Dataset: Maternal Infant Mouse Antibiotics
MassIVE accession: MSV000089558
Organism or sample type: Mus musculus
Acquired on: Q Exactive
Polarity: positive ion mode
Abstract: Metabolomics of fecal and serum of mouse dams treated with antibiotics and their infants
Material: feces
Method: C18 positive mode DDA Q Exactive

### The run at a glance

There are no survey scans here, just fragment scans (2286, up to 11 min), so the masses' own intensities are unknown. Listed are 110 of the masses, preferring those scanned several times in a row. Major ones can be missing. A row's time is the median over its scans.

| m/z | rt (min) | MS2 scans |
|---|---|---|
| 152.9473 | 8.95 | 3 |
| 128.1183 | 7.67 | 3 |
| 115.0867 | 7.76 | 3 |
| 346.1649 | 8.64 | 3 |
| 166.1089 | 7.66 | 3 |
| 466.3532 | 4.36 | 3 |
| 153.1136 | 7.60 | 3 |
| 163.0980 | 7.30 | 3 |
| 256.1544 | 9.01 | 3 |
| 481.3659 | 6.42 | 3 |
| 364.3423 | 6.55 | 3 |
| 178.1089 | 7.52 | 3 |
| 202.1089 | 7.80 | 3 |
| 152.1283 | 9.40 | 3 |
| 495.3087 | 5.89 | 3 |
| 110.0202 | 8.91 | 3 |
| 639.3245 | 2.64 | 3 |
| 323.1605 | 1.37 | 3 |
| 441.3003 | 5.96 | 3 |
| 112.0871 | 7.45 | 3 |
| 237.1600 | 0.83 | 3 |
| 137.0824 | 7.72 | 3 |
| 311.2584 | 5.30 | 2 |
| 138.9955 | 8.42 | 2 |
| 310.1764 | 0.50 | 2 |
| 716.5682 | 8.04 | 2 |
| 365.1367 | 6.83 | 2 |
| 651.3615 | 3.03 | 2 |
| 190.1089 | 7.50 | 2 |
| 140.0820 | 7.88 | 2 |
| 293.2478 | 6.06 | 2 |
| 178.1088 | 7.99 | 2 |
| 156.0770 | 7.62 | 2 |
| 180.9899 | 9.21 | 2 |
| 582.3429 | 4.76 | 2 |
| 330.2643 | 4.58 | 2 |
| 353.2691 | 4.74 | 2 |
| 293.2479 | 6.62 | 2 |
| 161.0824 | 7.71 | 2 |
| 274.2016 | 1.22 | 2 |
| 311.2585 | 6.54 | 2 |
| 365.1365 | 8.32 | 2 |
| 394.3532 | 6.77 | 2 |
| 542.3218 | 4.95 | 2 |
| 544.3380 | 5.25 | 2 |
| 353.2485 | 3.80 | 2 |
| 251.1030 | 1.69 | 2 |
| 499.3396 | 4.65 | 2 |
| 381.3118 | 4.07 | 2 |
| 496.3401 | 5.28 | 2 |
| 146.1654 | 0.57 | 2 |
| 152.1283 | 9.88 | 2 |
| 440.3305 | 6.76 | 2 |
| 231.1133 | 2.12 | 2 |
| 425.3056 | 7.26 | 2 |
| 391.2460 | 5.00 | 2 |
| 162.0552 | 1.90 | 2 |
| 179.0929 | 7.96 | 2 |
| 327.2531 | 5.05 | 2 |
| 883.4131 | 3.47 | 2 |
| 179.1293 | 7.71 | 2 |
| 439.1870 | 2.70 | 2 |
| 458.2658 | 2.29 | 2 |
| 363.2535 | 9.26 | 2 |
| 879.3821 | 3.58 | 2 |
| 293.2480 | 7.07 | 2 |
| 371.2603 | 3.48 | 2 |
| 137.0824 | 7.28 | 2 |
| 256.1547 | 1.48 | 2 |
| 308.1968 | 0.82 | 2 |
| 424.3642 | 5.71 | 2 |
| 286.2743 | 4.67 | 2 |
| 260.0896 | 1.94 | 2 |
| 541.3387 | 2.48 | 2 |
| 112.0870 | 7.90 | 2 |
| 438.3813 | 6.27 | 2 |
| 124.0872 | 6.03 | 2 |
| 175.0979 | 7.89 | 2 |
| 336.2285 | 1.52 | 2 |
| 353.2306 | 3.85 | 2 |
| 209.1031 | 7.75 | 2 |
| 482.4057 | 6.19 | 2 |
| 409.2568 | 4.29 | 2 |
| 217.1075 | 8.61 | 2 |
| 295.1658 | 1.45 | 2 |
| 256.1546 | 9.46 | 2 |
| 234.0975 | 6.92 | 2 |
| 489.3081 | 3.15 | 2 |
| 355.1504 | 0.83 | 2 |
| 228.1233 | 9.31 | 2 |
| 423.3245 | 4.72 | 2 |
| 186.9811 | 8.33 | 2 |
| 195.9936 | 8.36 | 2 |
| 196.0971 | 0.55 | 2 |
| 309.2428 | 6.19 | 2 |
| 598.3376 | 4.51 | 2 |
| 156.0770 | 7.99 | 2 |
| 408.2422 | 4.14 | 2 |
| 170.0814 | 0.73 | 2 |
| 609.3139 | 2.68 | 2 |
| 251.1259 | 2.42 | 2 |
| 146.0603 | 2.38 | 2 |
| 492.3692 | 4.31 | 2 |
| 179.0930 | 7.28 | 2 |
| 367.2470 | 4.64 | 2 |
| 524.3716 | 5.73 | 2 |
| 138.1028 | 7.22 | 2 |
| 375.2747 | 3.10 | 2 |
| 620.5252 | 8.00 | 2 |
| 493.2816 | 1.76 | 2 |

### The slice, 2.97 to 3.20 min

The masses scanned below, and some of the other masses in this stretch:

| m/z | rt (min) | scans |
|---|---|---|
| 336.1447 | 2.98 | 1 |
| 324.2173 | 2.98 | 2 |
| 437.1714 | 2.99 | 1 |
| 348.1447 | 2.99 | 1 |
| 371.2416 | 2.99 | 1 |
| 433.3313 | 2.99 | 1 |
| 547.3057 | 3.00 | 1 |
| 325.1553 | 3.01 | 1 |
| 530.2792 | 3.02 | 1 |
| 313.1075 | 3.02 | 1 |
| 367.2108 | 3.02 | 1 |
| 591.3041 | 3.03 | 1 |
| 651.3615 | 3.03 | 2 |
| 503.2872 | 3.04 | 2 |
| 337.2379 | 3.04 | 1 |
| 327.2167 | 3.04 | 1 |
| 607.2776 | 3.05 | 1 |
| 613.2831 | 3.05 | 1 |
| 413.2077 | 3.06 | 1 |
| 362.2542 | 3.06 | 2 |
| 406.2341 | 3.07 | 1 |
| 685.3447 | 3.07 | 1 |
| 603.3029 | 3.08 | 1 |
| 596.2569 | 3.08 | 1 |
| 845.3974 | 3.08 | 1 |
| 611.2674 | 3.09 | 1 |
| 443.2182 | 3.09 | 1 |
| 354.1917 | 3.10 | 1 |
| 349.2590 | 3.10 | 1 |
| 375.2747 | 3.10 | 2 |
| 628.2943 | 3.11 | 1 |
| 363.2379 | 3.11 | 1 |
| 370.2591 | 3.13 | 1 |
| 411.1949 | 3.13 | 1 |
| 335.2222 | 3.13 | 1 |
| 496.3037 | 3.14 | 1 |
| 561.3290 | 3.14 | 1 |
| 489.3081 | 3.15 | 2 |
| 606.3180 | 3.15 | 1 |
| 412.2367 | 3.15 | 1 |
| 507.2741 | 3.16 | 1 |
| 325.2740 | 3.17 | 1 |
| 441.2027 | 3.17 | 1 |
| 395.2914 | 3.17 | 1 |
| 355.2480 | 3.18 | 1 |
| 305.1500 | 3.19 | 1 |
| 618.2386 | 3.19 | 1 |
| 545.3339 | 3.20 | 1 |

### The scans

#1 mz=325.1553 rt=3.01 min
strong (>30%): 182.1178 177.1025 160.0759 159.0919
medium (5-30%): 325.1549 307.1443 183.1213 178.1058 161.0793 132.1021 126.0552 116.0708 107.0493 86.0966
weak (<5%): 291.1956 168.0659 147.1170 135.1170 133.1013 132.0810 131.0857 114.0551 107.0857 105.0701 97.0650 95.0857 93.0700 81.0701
Best ion formula, uncertain: C19H21N2O3+. Estimated probability 0.86. Class: Indoles and derivatives.
Peak formulas, by exact mass:
- 325.1549 = C19H21N2O3+ precursor
- 307.1443 = C19H19N2O2+
- 182.1178 = C10H16NO2+
- 177.1025 = C10H13N2O+
- 168.0659 = C8H10NO3+
- 160.0759 = C10H10NO+
- 159.0919 = C10H11N2+
- 135.1170 = C10H15+
- 133.1013 = C10H13+
- 132.1021 = C6H14NO2+
- 126.0552 = C6H8NO2+
- 116.0708 = C5H10NO2+
- 107.0493 = C7H7O+
- 95.0857 = C7H11+
- 86.0966 = C5H12N+
- 81.0701 = C6H9+

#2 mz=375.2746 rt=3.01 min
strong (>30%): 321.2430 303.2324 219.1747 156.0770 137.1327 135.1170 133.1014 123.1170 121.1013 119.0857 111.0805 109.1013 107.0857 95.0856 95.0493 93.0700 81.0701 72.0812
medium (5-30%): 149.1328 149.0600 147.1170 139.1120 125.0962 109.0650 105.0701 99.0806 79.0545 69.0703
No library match. No confident formula. Mass differences fit 3 H2O to 321.2430. By mass alone: 156.0770 C6H10N3O2+, 149.1328 C11H17+, 147.1170 C11H15+, 139.1120 C9H15O+, 137.1327 C10H17+, 135.1170 C10H15+, 133.1014 C10H13+, 125.0962 C8H13O+, 123.1170 C9H15+, 119.0857 C9H11+, 111.0805 C7H11O+, 109.1013 C8H13+, 109.0650 C7H9O+, 107.0857 C8H11+, 105.0701 C8H9+, 99.0806 C6H11O+, 95.0856 C7H11+, 95.0493 C6H7O+, 93.0700 C7H9+, 81.0701 C6H9+, 79.0545 C6H7+, 72.0812 C4H10N+, 69.0703 C5H9+.

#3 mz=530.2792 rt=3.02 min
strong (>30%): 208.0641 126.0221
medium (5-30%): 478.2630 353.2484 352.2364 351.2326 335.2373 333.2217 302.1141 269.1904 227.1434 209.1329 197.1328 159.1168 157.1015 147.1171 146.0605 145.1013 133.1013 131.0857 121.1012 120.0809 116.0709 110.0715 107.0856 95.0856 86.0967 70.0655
Ion formula C26H44NO8S+; adduct and structure open. Estimated probability 0.98. Class: Steroids and steroid derivatives.
Peak formulas, by exact mass:
- 353.2484 = C24H33O2+
- 351.2326 = C24H31O2+
- 335.2373 = C24H31O+
- 333.2217 = C24H29O+
- 269.1904 = C19H25O+
- 227.1434 = C16H19O+
- 209.1329 = C16H17+
- 208.0641 = C7H14NO4S+
- 197.1328 = C15H17+
- 159.1168 = C12H15+
- 157.1015 = C12H13+
- 147.1171 = C11H15+
- 146.0605 = C9H8NO+
- 145.1013 = C11H13+
- 133.1013 = C10H13+
- 131.0857 = C10H11+
- 126.0221 = C2H8NO3S+
- 120.0809 = C8H10N+
- 116.0709 = C5H10NO2+
- 107.0856 = C8H11+
- 95.0856 = C7H11+
- 86.0967 = C5H12N+
- 70.0655 = C4H8N+
Ranked candidates for C26H43NO8S [M+H]+:
- CC(C=CC(=O)NCCS(=O)(=O)O)C1CCC2C3C(O)C(O)C4CC(O)CCC4(C)C3CC(O)C12C, p=14%
- not listed, p=86%

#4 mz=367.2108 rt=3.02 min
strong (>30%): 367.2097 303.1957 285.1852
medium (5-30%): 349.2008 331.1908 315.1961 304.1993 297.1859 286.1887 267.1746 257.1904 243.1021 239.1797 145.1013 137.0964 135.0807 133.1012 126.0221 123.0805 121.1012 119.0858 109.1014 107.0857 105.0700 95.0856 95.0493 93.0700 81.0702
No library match. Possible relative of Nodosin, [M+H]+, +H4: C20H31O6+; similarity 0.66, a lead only. Candidate ion formulas, none certain: C20H31O6+, score 0.67. If C20H31O6+: fragments: 349.2008 C20H29O5+, 331.1908 C20H27O4+, 303.1957 C19H27O3+, 285.1852 C19H25O2+, 267.1746 C19H23O+, 257.1904 C18H25O+, 239.1797 C18H23+, 145.1013 C11H13+, 137.0964 C9H13O+, 135.0807 C9H11O+, 133.1012 C10H13+, 123.0805 C8H11O+, 119.0858 C9H11+, 109.1014 C8H13+, 107.0857 C8H11+, 105.0700 C8H9+, 95.0856 C7H11+, 95.0493 C6H7O+, 93.0700 C7H9+, 81.0702 C6H9+. Mass differences fit H2O to 349.2008, 2 H2O to 331.1908, CH2O2 + H2O to 303.1957.

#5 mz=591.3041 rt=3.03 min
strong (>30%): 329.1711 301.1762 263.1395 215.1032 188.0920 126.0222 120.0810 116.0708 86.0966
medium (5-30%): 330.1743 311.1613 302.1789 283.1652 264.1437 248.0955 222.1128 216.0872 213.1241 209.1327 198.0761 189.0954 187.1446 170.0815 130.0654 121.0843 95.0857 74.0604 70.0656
Likely formula C29H42N4O9 ([M+H]+, ion C29H43N4O9+). Estimated probability 0.92. Class: Carboxylic acids and derivatives.
Peak formulas, by exact mass:
- 329.1711 = C15H25N2O6+
- 311.1613 = C15H23N2O5+
- 301.1762 = C14H25N2O5+
- 283.1652 = C14H23N2O4+
- 263.1395 = C14H19N2O3+
- 222.1128 = C12H16NO3+
- 216.0872 = C9H14NO5+
- 215.1032 = C9H15N2O4+
- 213.1241 = C10H17N2O3+
- 209.1327 = C16H17+
- 198.0761 = C9H12NO4+
- 188.0920 = C8H14NO4+
- 187.1446 = C9H19N2O2+
- 170.0815 = C8H12NO3+
- 130.0654 = C9H8N+
- 120.0810 = C8H10N+
- 116.0708 = C5H10NO2+
- 95.0857 = C7H11+
- 86.0966 = C5H12N+
- 74.0604 = C3H8NO+
- 70.0656 = C4H8N+

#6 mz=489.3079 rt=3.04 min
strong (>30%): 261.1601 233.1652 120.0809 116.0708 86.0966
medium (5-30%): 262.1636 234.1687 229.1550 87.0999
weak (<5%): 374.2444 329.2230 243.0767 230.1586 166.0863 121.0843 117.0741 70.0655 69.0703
Likely formula C26H40N4O5 ([M+H]+, ion C26H41N4O5+). Estimated probability 0.98. Class: Polypeptides.
Peak formulas, by exact mass:
- 374.2444 = C21H32N3O3+
- 261.1601 = C15H21N2O2+
- 243.0767 = C13H11N2O3+
- 233.1652 = C14H21N2O+
- 229.1550 = C11H21N2O3+
- 120.0809 = C8H10N+
- 116.0708 = C5H10NO2+
- 86.0966 = C5H12N+
- 70.0655 = C4H8N+
Ranked candidates for C26H40N4O5 [M+H]+:
- CCC(C)C(N)C(=O)NC(Cc1ccccc1)C(=O)NC(C(=O)N1CCCC1C(=O)O)C(C)CC (in silico), p=9%
- CCC(C)C(N)C(=O)NC(Cc1ccccc1)C(=O)NC(CC(C)C)C(=O)N1CCCC1C(=O)O (in silico), p=3%
- CCC(C)C(NC(=O)C(Cc1ccccc1)NC(=O)C(N)CC(C)C)C(=O)N1CCCC1C(=O)O (in silico), p=3%
- not listed, p=85%

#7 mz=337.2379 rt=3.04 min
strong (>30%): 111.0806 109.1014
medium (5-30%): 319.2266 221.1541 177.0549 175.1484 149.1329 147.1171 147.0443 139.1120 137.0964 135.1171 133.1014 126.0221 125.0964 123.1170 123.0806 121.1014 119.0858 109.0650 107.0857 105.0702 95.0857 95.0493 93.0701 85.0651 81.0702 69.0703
Ion formula C20H33O4+; adduct and structure open. Estimated probability 1.00.
Peak formulas, by exact mass:
- 319.2266 = C20H31O3+
- 221.1541 = C14H21O2+
- 177.0549 = C10H9O3+
- 175.1484 = C13H19+
- 149.1329 = C11H17+
- 147.1171 = C11H15+
- 147.0443 = C9H7O2+
- 139.1120 = C9H15O+
- 137.0964 = C9H13O+
- 135.1171 = C10H15+
- 133.1014 = C10H13+
- 125.0964 = C8H13O+
- 123.1170 = C9H15+
- 123.0806 = C8H11O+
- 119.0858 = C9H11+
- 111.0806 = C7H11O+
- 109.1014 = C8H13+
- 109.0650 = C7H9O+
- 107.0857 = C8H11+
- 105.0702 = C8H9+
- 95.0857 = C7H11+
- 95.0493 = C6H7O+
- 93.0701 = C7H9+
- 85.0651 = C5H9O+
- 81.0702 = C6H9+
- 69.0703 = C5H9+

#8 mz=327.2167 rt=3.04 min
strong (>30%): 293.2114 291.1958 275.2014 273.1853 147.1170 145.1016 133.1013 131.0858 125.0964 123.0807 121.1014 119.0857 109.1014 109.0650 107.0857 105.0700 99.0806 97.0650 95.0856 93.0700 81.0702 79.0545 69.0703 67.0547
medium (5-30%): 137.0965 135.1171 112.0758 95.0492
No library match. No confident formula. Mass differences fit 2 H2O to 291.1958, 3 H2O to 273.1853. By mass alone: 147.1170 C11H15+, 137.0965 C9H13O+, 135.1171 C10H15+, 133.1013 C10H13+, 125.0964 C8H13O+, 123.0807 C8H11O+, 119.0857 C9H11+, 112.0758 C6H10NO+, 109.1014 C8H13+, 109.0650 C7H9O+, 107.0857 C8H11+, 105.0700 C8H9+, 99.0806 C6H11O+, 97.0650 C6H9O+, 95.0856 C7H11+, 95.0492 C6H7O+, 93.0700 C7H9+, 81.0702 C6H9+, 79.0545 C6H7+, 69.0703 C5H9+, 67.0547 C5H7+.

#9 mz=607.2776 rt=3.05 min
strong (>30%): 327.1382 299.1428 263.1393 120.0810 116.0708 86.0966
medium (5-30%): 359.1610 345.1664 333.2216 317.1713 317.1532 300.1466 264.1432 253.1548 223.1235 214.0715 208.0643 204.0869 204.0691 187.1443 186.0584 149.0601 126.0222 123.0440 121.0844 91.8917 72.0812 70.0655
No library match. No confident formula. By mass alone: 123.0440 C7H7O2+, 120.0810 C8H10N+, 116.0708 C5H10NO2+, 86.0966 C5H12N+, 72.0812 C4H10N+, 70.0655 C4H8N+. Commonly read as 120.0810 (phenylalanine immonium), 86.0966 (leucine or isoleucine immonium), 70.0655 (proline immonium), though other structures fit.

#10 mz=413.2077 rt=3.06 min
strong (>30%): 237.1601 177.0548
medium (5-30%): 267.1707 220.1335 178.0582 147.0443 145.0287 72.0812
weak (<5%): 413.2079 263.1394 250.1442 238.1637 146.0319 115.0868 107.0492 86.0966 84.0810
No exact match. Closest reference: Diferuloyl putrescine, COc1cc(C=CC(=O)NCCCCNC(=O)C=Cc2ccc(O)c(OC)c2)ccc1O ([M+H]+ 441.2020), shifted by -27.9949 (-CO). 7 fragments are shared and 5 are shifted. So [M+H]+ of C23H28N2O5. The formula is firmer than the structure.
Peak formulas, by exact mass:
- 413.2079 = C23H29N2O5+ precursor
- 263.1394 = C14H19N2O3+
- 237.1601 = C13H21N2O2+
- 220.1335 = C13H18NO2+
- 177.0548 = C10H9O3+
- 145.0287 = C9H5O2+
- 115.0868 = C5H11N2O+

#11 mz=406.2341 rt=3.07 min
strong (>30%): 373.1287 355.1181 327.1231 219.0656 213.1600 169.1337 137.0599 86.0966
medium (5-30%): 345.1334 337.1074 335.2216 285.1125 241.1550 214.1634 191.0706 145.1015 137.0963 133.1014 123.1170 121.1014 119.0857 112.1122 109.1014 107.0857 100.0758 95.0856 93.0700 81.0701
Likely formula C21H31N3O5 ([M+H]+, ion C21H32N3O5+). A better scan would help confirm this. Estimated probability 0.90.
Peak formulas, by exact mass:
- 335.2216 = C20H31O4+
- 241.1550 = C12H21N2O3+
- 219.0656 = C12H11O4+
- 213.1600 = C11H21N2O2+
- 191.0706 = C11H11O3+
- 169.1337 = C9H17N2O+
- 145.1015 = C11H13+
- 137.0963 = C9H13O+
- 137.0599 = C8H9O2+
- 133.1014 = C10H13+
- 123.1170 = C9H15+
- 119.0857 = C9H11+
- 112.1122 = C7H14N+
- 109.1014 = C8H13+
- 107.0857 = C8H11+
- 100.0758 = C5H10NO+
- 95.0856 = C7H11+
- 93.0700 = C7H9+
- 86.0966 = C5H12N+
- 81.0701 = C6H9+

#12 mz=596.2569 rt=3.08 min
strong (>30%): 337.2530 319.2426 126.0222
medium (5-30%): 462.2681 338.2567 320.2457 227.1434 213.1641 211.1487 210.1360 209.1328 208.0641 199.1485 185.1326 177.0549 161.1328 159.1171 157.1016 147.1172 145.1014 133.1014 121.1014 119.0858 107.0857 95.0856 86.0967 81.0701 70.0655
Likely formula C26H45NO10S2 ([M+H]+, ion C26H46NO10S2+). Estimated probability 0.97. Class: Steroids and steroid derivatives.
Peak formulas, by exact mass:
- 337.2530 = C24H33O+
- 319.2426 = C24H31+
- 227.1434 = C16H19O+
- 213.1641 = C16H21+
- 211.1487 = C16H19+
- 209.1328 = C16H17+
- 208.0641 = C7H14NO4S+
- 199.1485 = C15H19+
- 185.1326 = C14H17+
- 177.0549 = C10H9O3+
- 161.1328 = C12H17+
- 159.1171 = C12H15+
- 157.1016 = C12H13+
- 147.1172 = C11H15+
- 145.1014 = C11H13+
- 133.1014 = C10H13+
- 126.0222 = C2H8NO3S+
- 119.0858 = C9H11+
- 107.0857 = C8H11+
- 95.0856 = C7H11+
- 86.0967 = C5H12N+
- 81.0701 = C6H9+
- 70.0655 = C4H8N+
Ranked candidates for C26H45NO10S2 [M+H]+:
- CC(CCC(=O)NCCS(=O)(=O)O)C1CCC2C3C(OS(=O)(=O)O)CC4CC(O)CCC4(C)C3CC(O)C12C, p=10%
- 3-Sulfocholyltaurine, CC(CCC(=O)NCCS(=O)(=O)O)C1CCC2C3C(O)CC4CC(OS(=O)(=O)O)CCC4(C)C3CC(O)C12C, p=7%
- not listed, p=83%

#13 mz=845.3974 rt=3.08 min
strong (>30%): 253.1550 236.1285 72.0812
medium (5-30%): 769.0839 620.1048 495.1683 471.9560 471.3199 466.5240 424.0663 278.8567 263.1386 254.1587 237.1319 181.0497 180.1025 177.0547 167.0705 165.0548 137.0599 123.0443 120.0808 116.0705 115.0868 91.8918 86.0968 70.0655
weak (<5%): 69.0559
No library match. No confident formula. By mass alone: 167.0705 C9H11O3+, 137.0599 C8H9O2+, 123.0443 C7H7O2+, 120.0808 C8H10N+, 116.0705 C5H10NO2+, 115.0868 C5H11N2O+, 86.0968 C5H12N+, 72.0812 C4H10N+, 70.0655 C4H8N+. Commonly read as 70.0655 (proline immonium), though other structures fit.

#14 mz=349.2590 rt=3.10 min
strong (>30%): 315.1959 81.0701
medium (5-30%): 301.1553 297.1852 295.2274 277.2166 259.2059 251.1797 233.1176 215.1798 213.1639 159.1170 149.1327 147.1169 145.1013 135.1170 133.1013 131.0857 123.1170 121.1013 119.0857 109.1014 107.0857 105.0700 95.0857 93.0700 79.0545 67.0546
Best ion formula, uncertain: C18H37O6+. This ion alone may not settle the call. Estimated probability 0.81.
Peak formulas, by exact mass:
- 295.2274 = C18H31O3+
- 277.2166 = C18H29O2+
- 259.2059 = C18H27O+
- 215.1798 = C16H23+
- 159.1170 = C12H15+
- 149.1327 = C11H17+
- 147.1169 = C11H15+
- 145.1013 = C11H13+
- 135.1170 = C10H15+
- 133.1013 = C10H13+
- 131.0857 = C10H11+
- 123.1170 = C9H15+
- 119.0857 = C9H11+
- 109.1014 = C8H13+
- 107.0857 = C8H11+
- 105.0700 = C8H9+
- 95.0857 = C7H11+
- 93.0700 = C7H9+
- 81.0701 = C6H9+
- 79.0545 = C6H7+
- 67.0546 = C5H7+

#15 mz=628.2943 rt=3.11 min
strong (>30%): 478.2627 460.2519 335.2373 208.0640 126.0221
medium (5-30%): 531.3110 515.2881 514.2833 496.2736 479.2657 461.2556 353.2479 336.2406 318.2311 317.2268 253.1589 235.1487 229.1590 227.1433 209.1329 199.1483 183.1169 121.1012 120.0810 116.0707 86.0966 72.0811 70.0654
Best ion formula, uncertain: C26H50N3O10S2+. This ion alone may not settle the call. Estimated probability 0.80.
Peak formulas, by exact mass:
- 531.3110 = C26H47N2O7S+
- 460.2519 = C18H42N3O6S2+
- 229.1590 = C16H21O+
- 227.1433 = C16H19O+
- 208.0640 = C7H14NO4S+
- 199.1483 = C15H19+
- 183.1169 = C14H15+
- 126.0221 = C2H8NO3S+
- 120.0810 = C8H10N+
- 116.0707 = C5H10NO2+
- 86.0966 = C5H12N+
- 72.0811 = C4H10N+
- 70.0654 = C4H8N+

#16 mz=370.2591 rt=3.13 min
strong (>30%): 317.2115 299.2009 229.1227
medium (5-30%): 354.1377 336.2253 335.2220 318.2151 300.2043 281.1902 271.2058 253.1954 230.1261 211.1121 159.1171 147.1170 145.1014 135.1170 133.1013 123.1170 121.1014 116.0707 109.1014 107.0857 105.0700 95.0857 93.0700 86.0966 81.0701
Likely formula C20H32O5 ([M+NH4]+, ion C20H36NO5+). Estimated probability 0.97.
Peak formulas, by exact mass:
- 335.2220 = C20H31O4+
- 317.2115 = C20H29O3+
- 299.2009 = C20H27O2+
- 281.1902 = C20H25O+
- 271.2058 = C19H27O+
- 253.1954 = C19H25+
- 159.1171 = C12H15+
- 147.1170 = C11H15+
- 145.1014 = C11H13+
- 135.1170 = C10H15+
- 133.1013 = C10H13+
- 123.1170 = C9H15+
- 109.1014 = C8H13+
- 107.0857 = C8H11+
- 105.0700 = C8H9+
- 95.0857 = C7H11+
- 93.0700 = C7H9+
- 81.0701 = C6H9+

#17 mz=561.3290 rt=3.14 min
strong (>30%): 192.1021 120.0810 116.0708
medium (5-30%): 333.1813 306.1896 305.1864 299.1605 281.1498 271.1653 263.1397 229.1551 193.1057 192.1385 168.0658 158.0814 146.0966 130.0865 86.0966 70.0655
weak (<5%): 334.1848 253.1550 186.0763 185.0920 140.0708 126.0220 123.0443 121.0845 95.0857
Best ion formula, uncertain: C29H45N4O7+. Estimated probability 0.62.
Peak formulas, by exact mass:
- 333.1813 = C18H25N2O4+
- 305.1864 = C17H25N2O3+
- 299.1605 = C14H23N2O5+
- 281.1498 = C14H21N2O4+
- 271.1653 = C13H23N2O4+
- 263.1397 = C14H19N2O3+
- 229.1551 = C11H21N2O3+
- 192.1385 = C12H18NO+
- 192.1021 = C11H14NO2+
- 186.0763 = C8H12NO4+
- 185.0920 = C8H13N2O3+
- 168.0658 = C8H10NO3+
- 158.0814 = C7H12NO3+
- 146.0966 = C10H12N+
- 130.0865 = C6H12NO2+
- 120.0810 = C8H10N+
- 116.0708 = C5H10NO2+
- 86.0966 = C5H12N+
- 70.0655 = C4H8N+

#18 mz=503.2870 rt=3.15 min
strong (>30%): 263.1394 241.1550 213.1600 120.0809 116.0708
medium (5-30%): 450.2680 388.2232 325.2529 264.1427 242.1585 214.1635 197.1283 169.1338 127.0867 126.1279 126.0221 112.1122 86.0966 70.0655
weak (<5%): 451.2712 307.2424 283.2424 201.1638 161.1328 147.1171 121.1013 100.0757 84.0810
Ion formula C26H39N4O6+; adduct and structure open. Estimated probability 0.96.
Peak formulas, by exact mass:
- 388.2232 = C21H30N3O4+
- 325.2529 = C23H33O+
- 283.2424 = C21H31+
- 263.1394 = C14H19N2O3+
- 241.1550 = C12H21N2O3+
- 213.1600 = C11H21N2O2+
- 201.1638 = C15H21+
- 197.1283 = C10H17N2O2+
- 169.1338 = C9H17N2O+
- 147.1171 = C11H15+
- 127.0867 = C6H11N2O+
- 126.1279 = C8H16N+
- 120.0809 = C8H10N+
- 116.0708 = C5H10NO2+
- 112.1122 = C7H14N+
- 100.0757 = C5H10NO+
- 86.0966 = C5H12N+
- 84.0810 = C5H10N+
- 70.0655 = C4H8N+

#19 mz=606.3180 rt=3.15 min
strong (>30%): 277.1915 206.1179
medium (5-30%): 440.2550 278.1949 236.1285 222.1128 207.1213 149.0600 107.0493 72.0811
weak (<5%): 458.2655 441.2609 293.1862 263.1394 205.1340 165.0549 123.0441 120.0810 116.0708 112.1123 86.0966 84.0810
Best ion formula, uncertain: C34H44N3O7+. Estimated probability 0.62.
Peak formulas, by exact mass:
- 458.2655 = C25H36N3O5+
- 440.2550 = C25H34N3O4+
- 277.1915 = C16H25N2O2+
- 236.1285 = C13H18NO3+
- 222.1128 = C12H16NO3+
- 206.1179 = C12H16NO2+
- 149.0600 = C9H9O2+
- 116.0708 = C5H10NO2+
- 107.0493 = C7H7O+
- 72.0811 = C4H10N+
Ranked candidates for C34H43N3O7 [M+H]+:
- O=C(CCc1ccc(O)cc1)NCCCCN(CCCNC(=O)CCc1ccc(O)cc1)C(=O)CCc1ccc(O)c(O)c1 (in silico), p=6%
- O=C(CCc1ccc(O)c(O)c1)NCCCCN(CCCNC(=O)CCc1ccc(O)cc1)C(=O)CCc1ccc(O)cc1 (in silico), p=4%
- not listed, p=90%

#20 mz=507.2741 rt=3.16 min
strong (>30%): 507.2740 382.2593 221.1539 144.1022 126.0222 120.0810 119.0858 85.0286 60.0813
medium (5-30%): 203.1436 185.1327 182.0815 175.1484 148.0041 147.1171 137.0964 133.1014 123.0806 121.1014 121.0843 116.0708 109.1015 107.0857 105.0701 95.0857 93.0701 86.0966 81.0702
Likely formula C23H42N2O8S ([M+H]+, ion C23H43N2O8S+). Estimated probability 0.75.
Peak formulas, by exact mass:
- 507.2740 = C23H43N2O8S+ precursor
- 382.2593 = C21H36NO5+
- 221.1539 = C14H21O2+
- 203.1436 = C14H19O+
- 185.1327 = C14H17+
- 182.0815 = C9H12NO3+
- 175.1484 = C13H19+
- 147.1171 = C11H15+
- 144.1022 = C7H14NO2+
- 137.0964 = C9H13O+
- 133.1014 = C10H13+
- 126.0222 = C2H8NO3S+
- 123.0806 = C8H11O+
- 120.0810 = C8H10N+
- 119.0858 = C9H11+
- 116.0708 = C5H10NO2+
- 109.1015 = C8H13+
- 107.0857 = C8H11+
- 105.0701 = C8H9+
- 95.0857 = C7H11+
- 93.0701 = C7H9+
- 86.0966 = C5H12N+
- 85.0286 = C4H5O2+
- 81.0702 = C6H9+
- 60.0813 = C3H10N+
Ranked candidates for C23H42N2O8S [M+H]+:
- C[N+](C)(C)CC(CC(=O)[O-])OC(=O)CCCCCCCC=CCCCC(=O)NCCS(=O)(=O)O (in silico), p=11%
- not listed, p=89%

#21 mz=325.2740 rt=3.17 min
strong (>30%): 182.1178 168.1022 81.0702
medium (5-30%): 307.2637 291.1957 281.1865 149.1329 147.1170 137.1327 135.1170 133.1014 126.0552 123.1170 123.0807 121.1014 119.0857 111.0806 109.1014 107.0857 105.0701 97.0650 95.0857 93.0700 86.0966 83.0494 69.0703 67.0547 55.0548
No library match. No confident formula. By mass alone: 149.1329 C11H17+, 137.1327 C10H17+, 135.1170 C10H15+, 123.1170 C9H15+, 123.0807 C8H11O+, 119.0857 C9H11+, 111.0806 C7H11O+, 109.1014 C8H13+, 107.0857 C8H11+, 105.0701 C8H9+, 97.0650 C6H9O+, 95.0857 C7H11+, 93.0700 C7H9+, 86.0966 C5H12N+, 83.0494 C5H7O+, 81.0702 C6H9+, 69.0703 C5H9+, 67.0547 C5H7+, 55.0548 C4H7+. Commonly read as 86.0966 (leucine or isoleucine immonium), though other structures fit.

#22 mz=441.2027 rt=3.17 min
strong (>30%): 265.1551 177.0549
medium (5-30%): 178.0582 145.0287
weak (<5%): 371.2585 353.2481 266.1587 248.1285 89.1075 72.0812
C24H28N2O6, seen as [M+H]+. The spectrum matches Diferuloyl putrescine, COc1cc(C=CC(=O)NCCCCNC(=O)C=Cc2ccc(O)c(OC)c2)ccc1O (MSI level 2). Class: Phenols.
Peak formulas, by exact mass:
- 265.1551 = C14H21N2O3+ from *NCCCCNC(=O)C=Cc1ccc(O)c(OC)c1
- 248.1285 = C14H18NO3+ from *CCCCNC(=O)C=Cc1ccc(O)c(OC)c1
- 177.0549 = C10H9O3+ feruloyl acylium
- 145.0287 = C9H5O2+

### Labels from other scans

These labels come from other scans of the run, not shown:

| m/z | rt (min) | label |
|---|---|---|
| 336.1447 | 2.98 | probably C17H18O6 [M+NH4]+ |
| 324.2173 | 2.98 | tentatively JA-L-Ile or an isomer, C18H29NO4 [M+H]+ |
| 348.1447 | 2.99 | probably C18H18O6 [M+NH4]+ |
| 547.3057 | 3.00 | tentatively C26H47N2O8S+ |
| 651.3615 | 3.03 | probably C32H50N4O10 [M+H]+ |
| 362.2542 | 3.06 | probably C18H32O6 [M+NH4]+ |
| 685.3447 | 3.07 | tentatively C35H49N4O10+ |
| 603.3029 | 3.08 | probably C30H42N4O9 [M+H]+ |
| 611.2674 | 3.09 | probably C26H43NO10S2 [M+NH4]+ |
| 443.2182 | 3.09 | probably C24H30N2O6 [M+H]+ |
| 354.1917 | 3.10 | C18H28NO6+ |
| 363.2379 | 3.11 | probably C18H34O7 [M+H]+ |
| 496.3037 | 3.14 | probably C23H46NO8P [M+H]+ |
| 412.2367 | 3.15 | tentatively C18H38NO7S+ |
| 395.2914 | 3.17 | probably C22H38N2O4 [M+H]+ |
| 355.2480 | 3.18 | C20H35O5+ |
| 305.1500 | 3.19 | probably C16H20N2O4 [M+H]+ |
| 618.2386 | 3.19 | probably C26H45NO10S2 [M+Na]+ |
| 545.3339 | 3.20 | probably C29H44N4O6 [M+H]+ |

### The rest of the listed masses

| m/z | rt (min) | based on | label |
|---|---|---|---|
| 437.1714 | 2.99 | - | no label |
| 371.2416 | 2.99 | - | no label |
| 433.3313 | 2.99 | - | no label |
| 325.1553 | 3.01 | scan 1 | tentatively C19H21N2O3+ |
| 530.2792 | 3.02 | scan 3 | C26H44NO8S+ |
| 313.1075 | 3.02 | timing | probably [M+H-H2O]+ of the molecule that gives 348.1447 (C18H18O6) |
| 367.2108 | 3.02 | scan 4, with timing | probably [M+Na]+ of the molecule that gives 362.2542 (C18H32O6) |
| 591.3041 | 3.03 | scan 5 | probably C29H42N4O9 [M+H]+ |
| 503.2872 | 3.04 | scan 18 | C26H39N4O6+ |
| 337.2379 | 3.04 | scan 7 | C20H33O4+ |
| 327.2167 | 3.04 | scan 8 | no label |
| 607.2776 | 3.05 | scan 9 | no label |
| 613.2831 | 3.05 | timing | probably [M+NH4]+ of the molecule that gives 596.2569 (C26H45NO10S2) |
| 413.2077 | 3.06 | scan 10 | probably C23H28N2O5 [M+H]+ |
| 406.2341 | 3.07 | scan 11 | probably C21H31N3O5 [M+H]+ |
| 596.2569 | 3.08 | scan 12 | probably C26H45NO10S2 [M+H]+ |
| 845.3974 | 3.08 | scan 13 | no label |
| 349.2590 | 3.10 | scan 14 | tentatively C18H37O6+ |
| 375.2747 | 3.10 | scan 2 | no label |
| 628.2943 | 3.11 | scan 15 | tentatively C26H50N3O10S2+ |
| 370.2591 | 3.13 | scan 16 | probably C20H32O5 [M+NH4]+ |
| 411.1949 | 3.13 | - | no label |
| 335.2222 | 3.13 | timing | probably [M+H-H2O]+ of the molecule that gives 370.2591 (C20H32O5) |
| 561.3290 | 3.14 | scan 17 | tentatively C29H45N4O7+ |
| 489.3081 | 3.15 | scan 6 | probably C26H40N4O5 [M+H]+ |
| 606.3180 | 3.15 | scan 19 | tentatively C34H44N3O7+ |
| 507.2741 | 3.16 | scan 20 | probably C23H42N2O8S [M+H]+ |
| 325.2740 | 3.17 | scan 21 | no label |
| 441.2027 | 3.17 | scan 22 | putatively Diferuloyl putrescine, C24H28N2O6 [M+H]+ |

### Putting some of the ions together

- At 2.99 min, 2 masses probably come from one molecule, C18H18O6: 348.1447 [M+NH4]+ and 313.1075 [M+H-H2O]+.
- At 3.06 min, 2 masses probably come from one molecule, C18H32O6: 362.2542 [M+NH4]+ and 367.2108 [M+Na]+.
- At 3.08 min, 2 masses probably come from one molecule, C26H45NO10S2: 596.2569 [M+H]+ and 613.2831 [M+NH4]+.
- At 3.13 min, 2 masses probably come from one molecule, C20H32O5: 370.2591 [M+NH4]+ and 335.2222 [M+H-H2O]+.